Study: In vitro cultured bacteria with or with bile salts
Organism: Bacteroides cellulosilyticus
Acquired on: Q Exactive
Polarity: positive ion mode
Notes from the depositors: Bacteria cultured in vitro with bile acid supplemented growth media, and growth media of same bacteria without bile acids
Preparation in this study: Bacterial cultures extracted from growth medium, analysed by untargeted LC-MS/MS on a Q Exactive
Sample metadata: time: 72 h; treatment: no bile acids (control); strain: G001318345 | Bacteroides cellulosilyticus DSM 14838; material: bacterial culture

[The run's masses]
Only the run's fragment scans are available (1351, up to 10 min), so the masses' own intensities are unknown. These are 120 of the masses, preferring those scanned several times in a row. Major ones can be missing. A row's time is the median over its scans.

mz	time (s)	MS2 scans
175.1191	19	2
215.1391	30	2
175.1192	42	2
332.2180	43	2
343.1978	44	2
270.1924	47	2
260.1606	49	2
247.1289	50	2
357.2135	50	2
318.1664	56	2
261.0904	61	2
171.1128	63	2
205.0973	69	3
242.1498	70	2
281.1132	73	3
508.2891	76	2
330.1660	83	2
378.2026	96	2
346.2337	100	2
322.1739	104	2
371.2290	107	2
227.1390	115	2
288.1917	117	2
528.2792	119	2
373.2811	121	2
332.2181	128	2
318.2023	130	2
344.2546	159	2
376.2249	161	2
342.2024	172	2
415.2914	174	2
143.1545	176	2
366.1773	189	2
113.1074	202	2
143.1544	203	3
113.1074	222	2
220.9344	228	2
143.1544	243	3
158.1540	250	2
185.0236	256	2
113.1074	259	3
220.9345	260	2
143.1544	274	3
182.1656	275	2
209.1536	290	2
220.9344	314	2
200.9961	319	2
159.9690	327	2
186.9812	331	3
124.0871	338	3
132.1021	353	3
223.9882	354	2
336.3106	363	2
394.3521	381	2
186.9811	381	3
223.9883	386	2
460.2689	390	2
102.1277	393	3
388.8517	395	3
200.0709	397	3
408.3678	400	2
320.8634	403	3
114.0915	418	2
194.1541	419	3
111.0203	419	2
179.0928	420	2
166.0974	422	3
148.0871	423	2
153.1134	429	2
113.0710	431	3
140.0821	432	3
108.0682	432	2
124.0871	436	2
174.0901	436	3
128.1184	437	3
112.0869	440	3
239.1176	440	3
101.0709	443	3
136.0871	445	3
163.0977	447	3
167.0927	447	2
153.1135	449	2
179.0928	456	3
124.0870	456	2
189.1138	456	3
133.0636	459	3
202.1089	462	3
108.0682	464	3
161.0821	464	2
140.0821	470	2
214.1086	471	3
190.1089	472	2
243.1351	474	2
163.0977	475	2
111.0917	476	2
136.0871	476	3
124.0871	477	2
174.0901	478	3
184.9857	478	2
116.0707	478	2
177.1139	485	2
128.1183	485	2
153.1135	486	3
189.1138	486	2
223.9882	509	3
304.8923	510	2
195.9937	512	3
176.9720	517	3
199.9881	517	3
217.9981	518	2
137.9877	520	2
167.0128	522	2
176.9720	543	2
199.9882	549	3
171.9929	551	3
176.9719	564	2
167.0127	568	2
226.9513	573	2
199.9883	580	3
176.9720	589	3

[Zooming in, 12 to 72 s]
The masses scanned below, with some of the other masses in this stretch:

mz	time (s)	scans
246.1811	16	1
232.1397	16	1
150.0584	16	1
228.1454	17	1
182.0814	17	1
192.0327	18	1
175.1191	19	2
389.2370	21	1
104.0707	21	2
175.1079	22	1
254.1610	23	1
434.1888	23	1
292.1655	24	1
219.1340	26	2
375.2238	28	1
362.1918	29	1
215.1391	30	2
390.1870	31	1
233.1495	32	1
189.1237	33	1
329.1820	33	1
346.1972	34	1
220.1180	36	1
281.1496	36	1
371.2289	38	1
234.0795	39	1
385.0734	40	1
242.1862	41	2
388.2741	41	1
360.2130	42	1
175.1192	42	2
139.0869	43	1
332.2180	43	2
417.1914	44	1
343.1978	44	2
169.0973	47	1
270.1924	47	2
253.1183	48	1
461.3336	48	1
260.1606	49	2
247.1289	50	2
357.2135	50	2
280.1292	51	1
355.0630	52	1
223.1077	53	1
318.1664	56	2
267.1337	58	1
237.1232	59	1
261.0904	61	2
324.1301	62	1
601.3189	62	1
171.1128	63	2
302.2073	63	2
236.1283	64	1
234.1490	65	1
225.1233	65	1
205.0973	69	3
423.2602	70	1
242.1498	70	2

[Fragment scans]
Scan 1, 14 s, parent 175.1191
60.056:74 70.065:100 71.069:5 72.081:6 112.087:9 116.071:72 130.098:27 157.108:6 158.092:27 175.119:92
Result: Neutral formula C6H14N4O2 ([M+H]+); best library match Arginine, SMILES N=C(N)NCCCC(N)C(=O)O.
Peak assignments:
  m/z 70.065 C4H8N+
  m/z 72.081 C4H10N+
  m/z 112.087 C5H10N3+ loss of CH5NO2
  m/z 116.071 C5H10NO2+ (*CCCC(N)C(=O)O)
  m/z 130.098 C5H12N3O+ loss of CH3NO
  m/z 157.108 C6H13N4O+ loss of H2O
  m/z 158.092 C6H12N3O2+ loss of NH3
  m/z 175.119 C6H15N4O2+ (precursor)

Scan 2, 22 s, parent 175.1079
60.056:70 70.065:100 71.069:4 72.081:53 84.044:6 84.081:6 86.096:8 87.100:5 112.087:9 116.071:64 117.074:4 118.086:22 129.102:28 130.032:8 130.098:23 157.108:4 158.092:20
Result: Ion C7H15N2O3+, likely [M+H]+ of C7H14N2O3; structure open. (p = 0.98).
Chance of each structure for C7H14N2O3 [M+H]+:
  Gly-Val, CC(C)C(NC(=O)CN)C(=O)O, p=49%
  not listed, p=51%
Peak assignments:
  m/z 70.065 C4H8N+
  m/z 72.081 C4H10N+
  m/z 84.044 C4H6NO+ loss of C3H9NO2
  m/z 84.081 C5H10N+ loss of C2H5NO3
  m/z 86.096 C5H12N+ loss of C2H3NO3
  m/z 116.071 C5H10NO2+ loss of C2H5NO
  m/z 118.086 C5H12NO2+ loss of C2H3NO
  m/z 129.102 C6H13N2O+ loss of CH2O2

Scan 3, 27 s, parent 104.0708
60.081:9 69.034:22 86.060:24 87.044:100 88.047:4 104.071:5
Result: Neutral formula C4H9NO2 ([M+H]+); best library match gamma-Aminobutyric acid, SMILES NCCCC(=O)O. Could also be 3-aminoisobutanoic acid (CC(CN)C(=O)O).
Peak assignments:
  m/z 60.081 C3H10N+ loss of CO2
  m/z 69.034 C4H5O+ loss of H2O + NH3
  m/z 86.060 C4H8NO+ loss of H2O
  m/z 87.044 C4H7O2+ loss of NH3
  m/z 104.071 C4H10NO2+ (precursor)

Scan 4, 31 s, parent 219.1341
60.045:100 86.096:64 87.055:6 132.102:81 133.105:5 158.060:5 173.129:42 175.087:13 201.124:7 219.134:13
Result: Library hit: Serylleucine; C9H18N2O4; [M+H]+; CC(C)CC(NC(=O)C(N)CO)C(=O)O. Ambiguous: Ser-Ile (CCC(C)C(NC(=O)C(N)CO)C(=O)O) fits too.
Peak assignments:
  m/z 60.045 C2H6NO+
  m/z 86.096 C5H12N+
  m/z 87.055 C3H7N2O+
  m/z 132.102 C6H14NO2+ loss of C3H5NO2
  m/z 173.129 C8H17N2O2+ loss of CH2O2
  m/z 201.124 C9H17N2O3+ loss of H2O
  m/z 219.134 C9H19N2O4+ (precursor)

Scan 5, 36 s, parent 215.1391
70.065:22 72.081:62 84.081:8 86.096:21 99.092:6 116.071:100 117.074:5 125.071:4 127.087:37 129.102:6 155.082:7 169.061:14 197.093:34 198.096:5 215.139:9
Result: Tentative: Valylproline (C10H18N2O3, [M+H]+), OC(=O)C1CCCN1C(=O)C(N)C(C)C, or a close isomer.
Peak assignments:
  m/z 70.065 C4H8N+
  m/z 72.081 C4H10N+
  m/z 84.081 C5H10N+
  m/z 86.096 C5H12N+
  m/z 116.071 C5H10NO2+ loss of C5H9NO
  m/z 125.071 C6H9N2O+ loss of C4H10O2
  m/z 127.087 C6H11N2O+ loss of C4H8O2
  m/z 129.102 C6H13N2O+ loss of C4H6O2
  m/z 215.139 C10H19N2O3+ (precursor)

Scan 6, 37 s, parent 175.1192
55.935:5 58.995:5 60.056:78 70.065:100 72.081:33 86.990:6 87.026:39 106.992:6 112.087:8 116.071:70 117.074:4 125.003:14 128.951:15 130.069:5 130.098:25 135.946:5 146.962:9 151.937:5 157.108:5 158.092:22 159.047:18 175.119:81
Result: C6H14N4O2, [M+H]+: Arginine or an isomer (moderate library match). N=C(N)NCCCC(N)C(=O)O.
Peak assignments:
  m/z 70.065 C4H8N+
  m/z 72.081 C4H10N+
  m/z 112.087 C5H10N3+ loss of CH5NO2
  m/z 116.071 C5H10NO2+ loss of CH5N3
  m/z 130.098 C5H12N3O+ loss of CH3NO
  m/z 157.108 C6H13N4O+ loss of H2O
  m/z 158.092 C6H12N3O2+ loss of NH3
  m/z 175.119 C6H15N4O2+ (precursor)

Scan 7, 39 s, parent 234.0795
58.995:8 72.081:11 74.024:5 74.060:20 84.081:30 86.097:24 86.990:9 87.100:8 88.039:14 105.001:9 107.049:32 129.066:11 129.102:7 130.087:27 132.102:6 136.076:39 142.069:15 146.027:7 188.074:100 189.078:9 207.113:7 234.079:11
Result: Ion C9H16NO4S+, likely [M+H]+ of C9H15NO4S; structure open. (p = 0.98). Likely class: Carboxylic acids and derivatives.
Peak assignments:
  m/z 58.995 C2H3S+
  m/z 72.081 C4H10N+
  m/z 74.024 C2H4NO2+
  m/z 74.060 C3H8NO+
  m/z 84.081 C5H10N+
  m/z 86.097 C5H12N+
  m/z 86.990 C3H3OS+
  m/z 88.039 C3H6NO2+
  m/z 105.001 C3H5O2S+
  m/z 107.049 C7H7O+
  m/z 130.087 C6H12NO2+
  m/z 132.102 C6H14NO2+
  m/z 136.076 C8H10NO+
  m/z 142.069 C7H12NS+ loss of C2H4O4
  m/z 146.027 C5H8NO2S+ loss of C4H8O2
  m/z 188.074 C8H14NO2S+ loss of CH2O2
  m/z 234.079 C9H16NO4S+ (precursor)

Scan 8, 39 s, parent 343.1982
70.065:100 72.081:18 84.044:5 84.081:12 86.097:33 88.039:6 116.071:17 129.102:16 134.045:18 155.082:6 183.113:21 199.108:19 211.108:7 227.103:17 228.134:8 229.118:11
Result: Ion C15H27N4O5+, likely [M+H]+ of C15H26N4O5; structure open. (p = 0.98).
Chance of each structure for C15H26N4O5 [M+H]+:
  Leu-Asn-Pro, CC(C)CC(N)C(=O)NC(CC(N)=O)C(=O)N1CCCC1C(=O)O, p=19%
  not listed, p=81%
Peak assignments:
  m/z 70.065 C4H8N+
  m/z 72.081 C4H10N+
  m/z 84.044 C4H6NO+
  m/z 84.081 C5H10N+
  m/z 86.097 C5H12N+
  m/z 88.039 C3H6NO2+
  m/z 116.071 C5H10NO2+
  m/z 129.102 C6H13N2O+
  m/z 134.045 C4H8NO4+
  m/z 155.082 C7H11N2O2+
  m/z 183.113 C9H15N2O2+
  m/z 199.108 C9H15N2O3+
  m/z 211.108 C10H15N2O3+
  m/z 227.103 C10H15N2O4+
  m/z 228.134 C10H18N3O3+
  m/z 229.118 C10H17N2O4+

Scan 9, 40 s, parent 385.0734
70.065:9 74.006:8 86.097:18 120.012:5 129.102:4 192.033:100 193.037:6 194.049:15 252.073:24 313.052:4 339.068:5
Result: Ion C12H21N2O8S2+, likely [M+H]+ of C12H20N2O8S2; structure open. (p = 0.90). Likely class: Carboxylic acids and derivatives.
Chance of each structure for C12H20N2O8S2 [M+H]+:
  CC(O)C(=O)NC(CSSCC(NC(=O)C(C)O)C(=O)O)C(=O)O (in silico), p=15%
  not listed, p=85%
Peak assignments:
  m/z 70.065 C4H8N+
  m/z 74.006 C2H4NS+
  m/z 86.097 C5H12N+
  m/z 120.012 C3H6NO2S+
  m/z 129.102 C6H13N2O+
  m/z 192.033 C6H10NO4S+
  m/z 194.049 C6H12NO4S+
  m/z 252.073 C9H18NO3S2+
  m/z 313.052 C9H17N2O6S2+ loss of C3H4O2
  m/z 339.068 C11H19N2O6S2+ loss of CH2O2

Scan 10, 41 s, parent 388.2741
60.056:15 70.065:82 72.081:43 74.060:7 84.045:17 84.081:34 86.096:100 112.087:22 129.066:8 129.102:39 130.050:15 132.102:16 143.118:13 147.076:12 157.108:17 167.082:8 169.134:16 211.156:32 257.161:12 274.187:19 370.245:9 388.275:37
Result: Ion C17H35N6O4+, likely [M+H]+ of C17H34N6O4; structure open. The selected precursor is its M+1 isotope peak. (p = 0.76)

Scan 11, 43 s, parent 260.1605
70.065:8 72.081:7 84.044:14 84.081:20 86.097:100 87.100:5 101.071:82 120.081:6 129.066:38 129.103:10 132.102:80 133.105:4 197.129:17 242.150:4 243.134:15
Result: Ion C11H22N3O4+, likely [M+H]+ of C11H21N3O4; structure open. (p = 1.00). Likely class: Carboxylic acids and derivatives.
Peak assignments:
  m/z 70.065 C4H8N+
  m/z 72.081 C4H10N+
  m/z 84.044 C4H6NO+
  m/z 84.081 C5H10N+
  m/z 86.097 C5H12N+
  m/z 101.071 C4H9N2O+
  m/z 120.081 C8H10N+
  m/z 129.066 C5H9N2O2+
  m/z 129.103 C6H13N2O+
  m/z 132.102 C6H14NO2+
  m/z 197.129 C10H17N2O2+ loss of CH5NO2
  m/z 242.150 C11H20N3O3+ loss of H2O
  m/z 243.134 C11H19N2O4+ loss of NH3

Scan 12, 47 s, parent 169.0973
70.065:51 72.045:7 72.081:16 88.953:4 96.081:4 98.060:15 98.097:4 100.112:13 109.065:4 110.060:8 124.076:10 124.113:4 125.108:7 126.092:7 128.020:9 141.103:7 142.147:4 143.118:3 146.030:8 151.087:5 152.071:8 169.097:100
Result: Ion C8H13N2O2+, likely [M+H]+ of C8H12N2O2; structure open. (p = 0.78).
Chance of each structure for C8H12N2O2 [M+H]+:
  Cyclo(-Ala-Pro), CC1N=C(O)C2CCCN2C1=O, p=17%
  N-prop-2-enoylpyrrolidine-2-carboxamide, C=CC(=O)NC(=O)C1CCCN1, p=3%
  not listed, p=80%
Peak assignments:
  m/z 70.065 C4H8N+ loss of C4H5NO2
  m/z 72.045 C3H6NO+ loss of C5H7NO
  m/z 72.081 C4H10N+ loss of C4H3NO2
  m/z 96.081 C6H10N+ loss of C2H3NO2
  m/z 98.060 C5H8NO+ loss of C3H5NO
  m/z 98.097 C6H12N+ loss of C2HNO2
  m/z 109.065 C7H9O+ loss of CH4N2O
  m/z 110.060 C6H8NO+ loss of C2H5NO
  m/z 124.076 C7H10NO+ loss of CH3NO
  m/z 125.108 C7H13N2+ loss of CO2
  m/z 126.092 C7H12NO+ loss of HNCO
  m/z 141.103 C7H13N2O+ loss of CO
  m/z 151.087 C8H11N2O+ loss of H2O
  m/z 152.071 C8H10NO2+ loss of NH3
  m/z 169.097 C8H13N2O2+ (precursor)

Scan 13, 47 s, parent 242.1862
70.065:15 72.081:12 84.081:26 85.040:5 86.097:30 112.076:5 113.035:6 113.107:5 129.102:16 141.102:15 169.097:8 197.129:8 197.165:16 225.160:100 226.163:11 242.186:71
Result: Ion C12H24N3O2+, likely [M+H]+ of C12H23N3O2; structure open. (p = 0.73).
Chance of each structure for C12H23N3O2 [M+H]+:
  3-(4-aminobutyl)-6-(2-methylpropyl)piperazine-2,5-dione, CC(C)CC1NC(=O)C(CCCCN)NC1=O, p=23%
  3-(4-aminobutyl)-6-[(2S)-butan-2-yl]piperazine-2,5-dione, CCC(C)C1NC(=O)C(CCCCN)NC1=O (in silico), p=10%
  not listed, p=67%
Peak assignments:
  m/z 70.065 C4H8N+
  m/z 72.081 C4H10N+
  m/z 84.081 C5H10N+
  m/z 85.040 C3H5N2O+
  m/z 86.097 C5H12N+
  m/z 112.076 C6H10NO+
  m/z 113.035 C4H5N2O2+
  m/z 113.107 C6H13N2+
  m/z 129.102 C6H13N2O+
  m/z 141.102 C7H13N2O+
  m/z 169.097 C8H13N2O2+ loss of C4H11N
  m/z 197.129 C10H17N2O2+ loss of C2H7N
  m/z 197.165 C11H21N2O+ loss of CH3NO
  m/z 225.160 C12H21N2O2+ loss of NH3
  m/z 242.186 C12H24N3O2+ (precursor)

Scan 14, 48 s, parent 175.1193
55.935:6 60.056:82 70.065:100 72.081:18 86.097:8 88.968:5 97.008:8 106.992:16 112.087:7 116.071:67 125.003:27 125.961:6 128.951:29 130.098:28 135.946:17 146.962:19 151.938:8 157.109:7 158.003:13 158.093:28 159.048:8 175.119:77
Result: Formula C6H14N4O2, ion [M+H]+. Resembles Arginine (N=C(N)NCCCC(N)C(=O)O) but not peak for peak; possibly an isomer.
Peak assignments:
  m/z 70.065 C4H8N+
  m/z 72.081 C4H10N+
  m/z 112.087 C5H10N3+ loss of CH5NO2
  m/z 116.071 C5H10NO2+ loss of CH5N3
  m/z 130.098 C5H12N3O+ loss of CH3NO
  m/z 157.109 C6H13N4O+ loss of H2O
  m/z 158.093 C6H12N3O2+ loss of NH3
  m/z 175.119 C6H15N4O2+ (precursor)

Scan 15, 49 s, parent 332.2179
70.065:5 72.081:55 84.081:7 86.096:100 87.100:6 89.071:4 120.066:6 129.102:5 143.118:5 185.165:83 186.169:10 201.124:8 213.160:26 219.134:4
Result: Ion C15H30N3O5+, likely [M+H]+ of C15H29N3O5; structure open. (p = 0.99).
Chance of each structure for C15H29N3O5 [M+H]+:
  Leu-Val-Thr, CC(C)CC(N)C(=O)NC(C(=O)NC(C(=O)O)C(C)O)C(C)C, p=9%
  Ile-Val-Thr, CCC(C)C(N)C(=O)NC(C(=O)NC(C(=O)O)C(C)O)C(C)C, p=3%
  not listed, p=88%
Peak assignments:
  m/z 70.065 C4H8N+
  m/z 72.081 C4H10N+
  m/z 84.081 C5H10N+
  m/z 86.096 C5H12N+
  m/z 89.071 C3H9N2O+
  m/z 120.066 C4H10NO3+
  m/z 129.102 C6H13N2O+
  m/z 143.118 C7H15N2O+
  m/z 185.165 C10H21N2O+
  m/z 201.124 C9H17N2O3+
  m/z 213.160 C11H21N2O2+
  m/z 219.134 C9H19N2O4+

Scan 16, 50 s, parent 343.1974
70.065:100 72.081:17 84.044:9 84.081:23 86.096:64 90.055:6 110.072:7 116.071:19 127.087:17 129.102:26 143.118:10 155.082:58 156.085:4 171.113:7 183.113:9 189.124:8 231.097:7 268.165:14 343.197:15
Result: Ion C15H27N4O5+, likely [M+H]+ of C15H26N4O5; structure open. (p = 0.98). Likely class: Polypeptides.
Peak assignments:
  m/z 70.065 C4H8N+
  m/z 72.081 C4H10N+
  m/z 84.044 C4H6NO+
  m/z 84.081 C5H10N+
  m/z 86.096 C5H12N+
  m/z 90.055 C3H8NO2+
  m/z 110.072 C5H8N3+
  m/z 116.071 C5H10NO2+
  m/z 127.087 C6H11N2O+
  m/z 129.102 C6H13N2O+
  m/z 143.118 C7H15N2O+
  m/z 155.082 C7H11N2O2+
  m/z 171.113 C8H15N2O2+
  m/z 183.113 C9H15N2O2+
  m/z 189.124 C8H17N2O3+
  m/z 231.097 C9H15N2O5+
  m/z 268.165 C13H22N3O3+ loss of C2H5NO2
  m/z 343.197 C15H27N4O5+ (precursor)

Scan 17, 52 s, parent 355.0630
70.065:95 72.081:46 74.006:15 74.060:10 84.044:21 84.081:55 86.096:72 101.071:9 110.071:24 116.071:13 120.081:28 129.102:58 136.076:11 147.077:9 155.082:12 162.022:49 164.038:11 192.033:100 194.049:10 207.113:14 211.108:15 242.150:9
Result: Ion C11H19N2O7S2+; neutral C11H18N2O7S2, RDBE 4; structure open.
Peak assignments:
  m/z 70.065 C4H8N+
  m/z 72.081 C4H10N+
  m/z 74.006 C2H4NS+
  m/z 74.060 C3H8NO+
  m/z 84.044 C4H6NO+
  m/z 84.081 C5H10N+
  m/z 86.096 C5H12N+
  m/z 101.071 C4H9N2O+
  m/z 116.071 C5H10NO2+
  m/z 120.081 C8H10N+
  m/z 129.102 C6H13N2O+
  m/z 136.076 C8H10NO+
  m/z 147.077 C5H11N2O3+
  m/z 155.082 C7H11N2O2+
  m/z 162.022 C5H8NO3S+
  m/z 164.038 C5H10NO3S+
  m/z 192.033 C6H10NO4S+
  m/z 194.049 C6H12NO4S+
  m/z 211.108 C10H15N2O3+

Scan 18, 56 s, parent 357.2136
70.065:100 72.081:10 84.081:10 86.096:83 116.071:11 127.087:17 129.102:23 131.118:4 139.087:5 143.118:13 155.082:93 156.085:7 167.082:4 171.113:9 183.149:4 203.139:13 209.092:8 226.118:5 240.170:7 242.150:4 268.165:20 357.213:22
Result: Ion C16H29N4O5+, likely [M+H]+ of C16H28N4O5; structure open. (p = 0.97). Likely class: Polypeptides.
Chance of each structure for C16H28N4O5 [M+H]+:
  CCC(C)C(NC(=O)CNC(=O)C1CCCN1)C(=O)NC(C)C(=O)O (in silico), p=8%
  CC(C)CC(NC(=O)CNC(=O)C1CCCN1)C(=O)NC(C)C(=O)O (in silico), p=3%
  not listed, p=89%
Peak assignments:
  m/z 70.065 C4H8N+
  m/z 72.081 C4H10N+
  m/z 84.081 C5H10N+
  m/z 86.096 C5H12N+
  m/z 116.071 C5H10NO2+
  m/z 127.087 C6H11N2O+
  m/z 129.102 C6H13N2O+
  m/z 131.118 C6H15N2O+
  m/z 139.087 C7H11N2O+
  m/z 143.118 C7H15N2O+
  m/z 155.082 C7H11N2O2+
  m/z 167.082 C8H11N2O2+
  m/z 171.113 C8H15N2O2+
  m/z 183.149 C10H19N2O+
  m/z 203.139 C9H19N2O3+
  m/z 209.092 C10H13N2O3+
  m/z 226.118 C10H16N3O3+
  m/z 240.170 C12H22N3O2+
  m/z 242.150 C11H20N3O3+
  m/z 268.165 C13H22N3O3+ loss of C3H7NO2
  m/z 357.213 C16H29N4O5+ (precursor)

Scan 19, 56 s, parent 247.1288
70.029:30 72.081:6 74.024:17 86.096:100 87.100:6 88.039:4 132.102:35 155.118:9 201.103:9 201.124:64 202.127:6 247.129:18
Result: The ion is C10H19N2O5+. (p = 1.00).
Peak assignments:
  m/z 70.029 C3H4NO+
  m/z 72.081 C4H10N+
  m/z 74.024 C2H4NO2+
  m/z 86.096 C5H12N+
  m/z 88.039 C3H6NO2+
  m/z 132.102 C6H14NO2+
  m/z 155.118 C8H15N2O+ loss of C2H4O4
  m/z 201.124 C9H17N2O3+ loss of CH2O2
  m/z 247.129 C10H19N2O5+ (precursor)

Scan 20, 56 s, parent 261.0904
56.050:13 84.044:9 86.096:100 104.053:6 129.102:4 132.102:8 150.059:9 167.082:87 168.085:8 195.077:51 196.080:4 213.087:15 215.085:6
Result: Ion C10H17N2O4S+, likely [M+H]+ of C10H16N2O4S; structure open. (p = 0.78).
Chance of each structure for C10H18N2O5S [M+H-H2O]+:
  Glu-Met, CSCCC(NC(=O)C(N)CCC(=O)O)C(=O)O, p=10%
  not listed, p=90%
Peak assignments:
  m/z 56.050 C3H6N+
  m/z 84.044 C4H6NO+
  m/z 86.096 C5H12N+
  m/z 104.053 C4H10NS+
  m/z 129.102 C6H13N2O+
  m/z 132.102 C6H14NO2+
  m/z 150.059 C5H12NO2S+
  m/z 167.082 C8H11N2O2+ loss of C2H6O2S
  m/z 195.077 C9H11N2O3+
  m/z 213.087 C9H13N2O4+ loss of CH4S
  m/z 215.085 C9H15N2O2S+ loss of CH2O2

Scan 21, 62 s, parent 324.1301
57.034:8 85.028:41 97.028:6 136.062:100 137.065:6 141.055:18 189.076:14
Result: Ion C13H18N5O5+, likely [M+H]+ of C13H17N5O5; structure open. (p = 0.97). Likely class: Purine nucleosides.
Chance of each structure for C13H17N5O5 [M+H]+:
  CCC(=O)OC1C(O)C(CO)OC1n1cnc2c(N)ncnc21, p=23%
  CCOC1OC2C(CO)OC(n3cnc4c(N)ncnc43)C2O1, p=12%
  CCC(=O)OC1C(CO)OC(n2cnc3c(N)ncnc32)C1O, p=3%
  not listed, p=62%
Peak assignments:
  m/z 57.034 C3H5O+
  m/z 85.028 C4H5O2+
  m/z 97.028 C5H5O2+
  m/z 136.062 C5H6N5+
  m/z 141.055 C7H9O3+
  m/z 189.076 C8H13O5+

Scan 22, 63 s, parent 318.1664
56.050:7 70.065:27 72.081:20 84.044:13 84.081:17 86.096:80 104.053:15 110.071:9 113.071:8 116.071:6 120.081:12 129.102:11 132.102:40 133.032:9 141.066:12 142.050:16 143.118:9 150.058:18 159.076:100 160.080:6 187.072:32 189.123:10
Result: Ion C13H24N3O6+, likely [M+H]+ of C13H23N3O6; structure open. (p = 0.95).
Chance of each structure for C13H23N3O6 [M+H]+:
  Glu-Gly-Ile, CCC(C)C(NC(=O)CNC(=O)C(N)CCC(=O)O)C(=O)O, p=9%
  Glu-Gly-Leu, CC(C)CC(NC(=O)CNC(=O)C(N)CCC(=O)O)C(=O)O, p=4%
  Gly-Glu-Ile, CCC(C)C(NC(=O)C(CCC(=O)O)NC(=O)CN)C(=O)O, p=4%
  Gly-Glu-Leu, CC(C)CC(NC(=O)C(CCC(=O)O)NC(=O)CN)C(=O)O, p=3%
  not listed, p=80%
Peak assignments:
  m/z 56.050 C3H6N+
  m/z 70.065 C4H8N+
  m/z 72.081 C4H10N+
  m/z 84.044 C4H6NO+
  m/z 84.081 C5H10N+
  m/z 86.096 C5H12N+
  m/z 110.071 C5H8N3+
  m/z 113.071 C5H9N2O+
  m/z 116.071 C5H10NO2+
  m/z 120.081 C8H10N+
  m/z 129.102 C6H13N2O+
  m/z 132.102 C6H14NO2+
  m/z 141.066 C6H9N2O2+
  m/z 142.050 C6H8NO3+
  m/z 143.118 C7H15N2O+
  m/z 159.076 C6H11N2O3+
  m/z 187.072 C7H11N2O4+
  m/z 189.123 C8H17N2O3+

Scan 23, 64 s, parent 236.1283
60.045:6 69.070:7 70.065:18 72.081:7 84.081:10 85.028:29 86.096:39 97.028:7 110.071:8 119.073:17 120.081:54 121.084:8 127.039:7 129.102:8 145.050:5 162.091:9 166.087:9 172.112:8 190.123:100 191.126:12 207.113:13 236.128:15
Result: Ion C13H18NO3+, likely [M+H]+ of C13H17NO3; structure open. (p = 0.91).
Chance of each structure for C13H17NO3 [M+H]+:
  2-(2-methylpropanoylamino)-3-phenylpropanoic acid, CC(C)C(=O)NC(Cc1ccccc1)C(=O)O, p=8%
  CC(=O)C(C)NC(Cc1ccccc1)C(=O)O (in silico), p=6%
  Phe-C4:0, CCCC(=O)NC(Cc1ccccc1)C(=O)O, p=5%
  not listed, p=81%
Peak assignments:
  m/z 60.045 C2H6NO+
  m/z 69.070 C5H9+
  m/z 70.065 C4H8N+
  m/z 72.081 C4H10N+
  m/z 84.081 C5H10N+
  m/z 85.028 C4H5O2+
  m/z 86.096 C5H12N+
  m/z 97.028 C5H5O2+
  m/z 119.073 C8H9N+•
  m/z 120.081 C8H10N+
  m/z 127.039 C6H7O3+
  m/z 162.091 C10H12NO+ loss of C3H6O2
  m/z 166.087 C9H12NO2+ loss of C4H6O
  m/z 172.112 C12H14N+ loss of CH2O2 + H2O
  m/z 190.123 C12H16NO+ loss of CH2O2
  m/z 236.128 C13H18NO3+ (precursor)

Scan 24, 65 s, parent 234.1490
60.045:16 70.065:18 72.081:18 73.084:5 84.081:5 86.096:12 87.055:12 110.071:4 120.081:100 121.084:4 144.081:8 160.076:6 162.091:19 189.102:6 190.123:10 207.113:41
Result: The ion is C14H20NO2+. (p = 0.92).
Peak assignments:
  m/z 60.045 C2H6NO+
  m/z 70.065 C4H8N+
  m/z 72.081 C4H10N+
  m/z 84.081 C5H10N+
  m/z 86.096 C5H12N+
  m/z 120.081 C8H10N+
  m/z 144.081 C10H10N+ loss of C4H10O2
  m/z 160.076 C10H10NO+ loss of C4H10O
  m/z 162.091 C10H12NO+ loss of C4H8O
  m/z 190.123 C12H16NO+ loss of C2H4O

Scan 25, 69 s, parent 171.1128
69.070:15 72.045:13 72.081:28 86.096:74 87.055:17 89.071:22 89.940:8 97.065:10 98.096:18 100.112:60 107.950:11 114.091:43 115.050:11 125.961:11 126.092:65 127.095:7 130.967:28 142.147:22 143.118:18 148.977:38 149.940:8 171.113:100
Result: Ion C8H15N2O2+, likely [M+H]+ of C8H14N2O2; structure open. (p = 0.97).
Chance of each structure for C8H14N2O2 [M+H]+:
  3-(2-methylpropyl)piperazine-2,5-dione, CC(C)CC1NC(=O)CNC1=O, p=7%
  CCC(C)C1NC(=O)CNC1=O, p=3%
  not listed, p=90%
Peak assignments:
  m/z 69.070 C5H9+
  m/z 72.045 C3H6NO+ loss of C5H9NO
  m/z 72.081 C4H10N+ loss of C4H5NO2
  m/z 86.096 C5H12N+ loss of C3H3NO2
  m/z 87.055 C3H7N2O+ loss of C5H8O
  m/z 89.071 C3H9N2O+ loss of C5H6O
  m/z 97.065 C6H9O+ loss of C2H6N2O
  m/z 98.096 C6H12N+ loss of C2H3NO2
  m/z 100.112 C6H14N+ loss of C2HNO2
  m/z 114.091 C6H12NO+ loss of C2H3NO
  m/z 115.050 C4H7N2O2+ loss of C4H8
  m/z 126.092 C7H12NO+ loss of CH3NO
  m/z 143.118 C7H15N2O+ loss of CO
  m/z 171.113 C8H15N2O2+ (precursor)

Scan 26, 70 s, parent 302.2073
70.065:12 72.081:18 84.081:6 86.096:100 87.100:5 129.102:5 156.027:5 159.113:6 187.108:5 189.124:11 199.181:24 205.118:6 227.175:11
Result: Ion C14H28N3O4+, likely [M+H]+ of C14H27N3O4; structure open. (p = 0.95).
Peak assignments:
  m/z 70.065 C4H8N+
  m/z 72.081 C4H10N+
  m/z 84.081 C5H10N+
  m/z 86.096 C5H12N+
  m/z 129.102 C6H13N2O+
  m/z 159.113 C7H15N2O2+
  m/z 187.108 C8H15N2O3+
  m/z 189.124 C8H17N2O3+
  m/z 199.181 C11H23N2O+
  m/z 205.118 C8H17N2O4+ loss of C6H11N
  m/z 227.175 C12H23N2O2+ loss of C2H5NO2

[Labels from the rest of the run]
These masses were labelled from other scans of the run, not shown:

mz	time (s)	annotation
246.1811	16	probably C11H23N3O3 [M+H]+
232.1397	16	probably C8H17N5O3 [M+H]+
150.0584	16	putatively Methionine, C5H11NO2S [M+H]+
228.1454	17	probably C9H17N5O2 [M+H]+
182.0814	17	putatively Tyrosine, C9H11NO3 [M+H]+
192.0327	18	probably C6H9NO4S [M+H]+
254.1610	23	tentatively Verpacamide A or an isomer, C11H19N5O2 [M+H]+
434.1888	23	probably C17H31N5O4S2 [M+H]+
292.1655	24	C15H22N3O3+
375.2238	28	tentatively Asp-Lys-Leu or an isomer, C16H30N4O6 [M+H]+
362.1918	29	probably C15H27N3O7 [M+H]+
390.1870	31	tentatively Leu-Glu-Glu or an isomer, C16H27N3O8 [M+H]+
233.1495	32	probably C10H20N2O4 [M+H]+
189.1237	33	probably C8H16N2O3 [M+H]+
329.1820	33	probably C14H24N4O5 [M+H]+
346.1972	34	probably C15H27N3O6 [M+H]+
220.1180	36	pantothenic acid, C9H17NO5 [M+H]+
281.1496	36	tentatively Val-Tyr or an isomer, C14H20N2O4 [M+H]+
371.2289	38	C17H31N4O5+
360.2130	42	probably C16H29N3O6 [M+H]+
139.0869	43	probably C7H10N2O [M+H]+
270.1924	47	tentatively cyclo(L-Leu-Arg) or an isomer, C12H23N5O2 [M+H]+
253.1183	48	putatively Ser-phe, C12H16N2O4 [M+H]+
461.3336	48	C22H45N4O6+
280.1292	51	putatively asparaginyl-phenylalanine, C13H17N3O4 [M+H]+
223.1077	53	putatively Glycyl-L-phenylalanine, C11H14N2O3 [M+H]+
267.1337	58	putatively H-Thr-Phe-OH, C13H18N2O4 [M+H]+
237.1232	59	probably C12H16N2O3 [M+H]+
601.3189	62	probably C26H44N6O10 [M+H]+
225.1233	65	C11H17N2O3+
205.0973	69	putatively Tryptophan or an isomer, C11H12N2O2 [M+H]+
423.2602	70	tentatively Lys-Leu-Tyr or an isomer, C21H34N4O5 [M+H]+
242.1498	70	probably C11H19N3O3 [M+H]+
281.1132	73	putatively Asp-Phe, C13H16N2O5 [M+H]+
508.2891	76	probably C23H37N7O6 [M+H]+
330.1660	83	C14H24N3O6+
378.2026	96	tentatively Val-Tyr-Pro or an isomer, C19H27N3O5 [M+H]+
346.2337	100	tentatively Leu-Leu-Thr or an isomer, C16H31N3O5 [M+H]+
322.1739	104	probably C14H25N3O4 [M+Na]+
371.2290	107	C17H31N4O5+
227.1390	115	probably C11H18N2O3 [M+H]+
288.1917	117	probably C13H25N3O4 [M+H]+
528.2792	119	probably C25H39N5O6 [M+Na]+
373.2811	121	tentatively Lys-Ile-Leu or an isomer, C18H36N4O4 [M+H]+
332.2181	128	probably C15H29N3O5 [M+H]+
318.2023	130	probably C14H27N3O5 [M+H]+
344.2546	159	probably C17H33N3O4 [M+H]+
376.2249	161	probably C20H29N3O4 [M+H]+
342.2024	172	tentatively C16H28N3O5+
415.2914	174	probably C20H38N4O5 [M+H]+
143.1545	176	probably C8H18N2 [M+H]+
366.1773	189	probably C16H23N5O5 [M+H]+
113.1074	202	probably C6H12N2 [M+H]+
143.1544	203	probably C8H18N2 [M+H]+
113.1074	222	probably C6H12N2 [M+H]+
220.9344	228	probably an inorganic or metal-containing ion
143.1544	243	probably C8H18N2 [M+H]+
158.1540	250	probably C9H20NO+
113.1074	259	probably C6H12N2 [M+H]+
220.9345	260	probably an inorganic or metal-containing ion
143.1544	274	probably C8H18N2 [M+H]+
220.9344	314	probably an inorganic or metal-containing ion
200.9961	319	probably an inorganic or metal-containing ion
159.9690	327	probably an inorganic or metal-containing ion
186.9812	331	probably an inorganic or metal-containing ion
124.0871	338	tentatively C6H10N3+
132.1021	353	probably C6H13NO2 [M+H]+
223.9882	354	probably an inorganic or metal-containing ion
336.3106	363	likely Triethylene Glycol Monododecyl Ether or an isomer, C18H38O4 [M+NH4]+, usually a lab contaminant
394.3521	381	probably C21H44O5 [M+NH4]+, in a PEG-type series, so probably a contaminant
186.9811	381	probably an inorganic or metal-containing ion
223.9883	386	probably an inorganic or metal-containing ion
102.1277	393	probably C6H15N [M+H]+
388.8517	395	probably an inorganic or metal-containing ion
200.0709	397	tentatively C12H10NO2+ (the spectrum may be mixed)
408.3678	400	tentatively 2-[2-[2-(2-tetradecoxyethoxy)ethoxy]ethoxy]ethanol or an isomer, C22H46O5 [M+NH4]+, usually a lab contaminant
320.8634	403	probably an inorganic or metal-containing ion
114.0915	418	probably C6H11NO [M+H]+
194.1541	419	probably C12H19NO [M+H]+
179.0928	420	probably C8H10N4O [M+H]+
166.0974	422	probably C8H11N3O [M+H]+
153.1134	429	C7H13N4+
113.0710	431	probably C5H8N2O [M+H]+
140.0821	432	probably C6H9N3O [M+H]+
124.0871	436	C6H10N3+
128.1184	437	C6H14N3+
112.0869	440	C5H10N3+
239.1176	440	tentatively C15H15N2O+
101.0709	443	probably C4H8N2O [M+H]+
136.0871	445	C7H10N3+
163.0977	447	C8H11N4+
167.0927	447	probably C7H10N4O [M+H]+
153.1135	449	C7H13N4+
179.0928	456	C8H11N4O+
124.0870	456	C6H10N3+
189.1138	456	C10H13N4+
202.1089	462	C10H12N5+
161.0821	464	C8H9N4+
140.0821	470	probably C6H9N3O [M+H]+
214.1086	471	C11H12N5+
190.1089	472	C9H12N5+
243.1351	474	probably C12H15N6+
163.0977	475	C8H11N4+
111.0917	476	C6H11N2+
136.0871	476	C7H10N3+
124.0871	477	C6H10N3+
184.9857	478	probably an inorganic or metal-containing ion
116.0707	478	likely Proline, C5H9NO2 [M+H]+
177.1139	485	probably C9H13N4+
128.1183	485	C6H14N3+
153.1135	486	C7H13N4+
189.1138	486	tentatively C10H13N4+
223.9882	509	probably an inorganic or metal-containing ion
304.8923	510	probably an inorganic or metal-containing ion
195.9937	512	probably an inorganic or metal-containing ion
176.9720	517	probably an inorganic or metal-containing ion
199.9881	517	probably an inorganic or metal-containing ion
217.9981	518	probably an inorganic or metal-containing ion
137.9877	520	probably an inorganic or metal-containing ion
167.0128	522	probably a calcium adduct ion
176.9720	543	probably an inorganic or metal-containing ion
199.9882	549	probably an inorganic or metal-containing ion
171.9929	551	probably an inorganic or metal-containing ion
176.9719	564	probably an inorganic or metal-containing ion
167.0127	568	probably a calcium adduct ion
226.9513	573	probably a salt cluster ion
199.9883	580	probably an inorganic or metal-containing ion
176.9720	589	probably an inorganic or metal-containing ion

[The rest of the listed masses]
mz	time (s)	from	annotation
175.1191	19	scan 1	putatively Arginine, C6H14N4O2 [M+H]+
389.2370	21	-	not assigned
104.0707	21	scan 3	putatively gamma-Aminobutyric acid or an isomer, C4H9NO2 [M+H]+
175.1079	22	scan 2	probably C7H14N2O3 [M+H]+
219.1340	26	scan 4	putatively Serylleucine or an isomer, C9H18N2O4 [M+H]+
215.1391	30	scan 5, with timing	tentatively Valylproline or an isomer, C10H18N2O3 [M+H]+, though it may just be [M+H-H2O]+ of the molecule that gives 233.1495 (C10H20N2O4)
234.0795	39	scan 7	probably C9H15NO4S [M+H]+
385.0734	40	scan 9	probably C12H20N2O8S2 [M+H]+
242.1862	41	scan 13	probably C12H23N3O2 [M+H]+
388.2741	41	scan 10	perhaps an isotope peak of C17H35N6O4+
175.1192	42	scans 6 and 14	tentatively Arginine or an isomer, C6H14N4O2 [M+H]+
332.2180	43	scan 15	probably C15H29N3O5 [M+H]+
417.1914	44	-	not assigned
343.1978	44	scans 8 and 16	probably C15H26N4O5 [M+H]+
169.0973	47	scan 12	probably C8H12N2O2 [M+H]+
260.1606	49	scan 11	probably C11H21N3O4 [M+H]+
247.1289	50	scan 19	C10H19N2O5+
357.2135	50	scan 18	probably C16H28N4O5 [M+H]+
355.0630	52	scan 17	C11H19N2O7S2+
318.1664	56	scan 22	probably C13H23N3O6 [M+H]+
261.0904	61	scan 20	probably C10H16N2O4S [M+H]+
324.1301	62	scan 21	probably C13H17N5O5 [M+H]+
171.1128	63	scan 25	probably C8H14N2O2 [M+H]+
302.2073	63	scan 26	probably C14H27N3O4 [M+H]+
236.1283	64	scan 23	probably C13H17NO3 [M+H]+
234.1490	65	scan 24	C14H20NO2+
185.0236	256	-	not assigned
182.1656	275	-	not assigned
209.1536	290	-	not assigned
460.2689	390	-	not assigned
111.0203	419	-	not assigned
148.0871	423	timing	probably [M+H-H2O]+ of the molecule that gives 166.0974 (C8H11N3O)
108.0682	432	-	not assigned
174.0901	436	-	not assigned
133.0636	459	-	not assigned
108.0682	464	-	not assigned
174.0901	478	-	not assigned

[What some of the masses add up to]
- At 422 s, 2 masses probably come from one molecule, C8H11N3O: 166.0974 [M+H]+ and 148.0871 [M+H-H2O]+.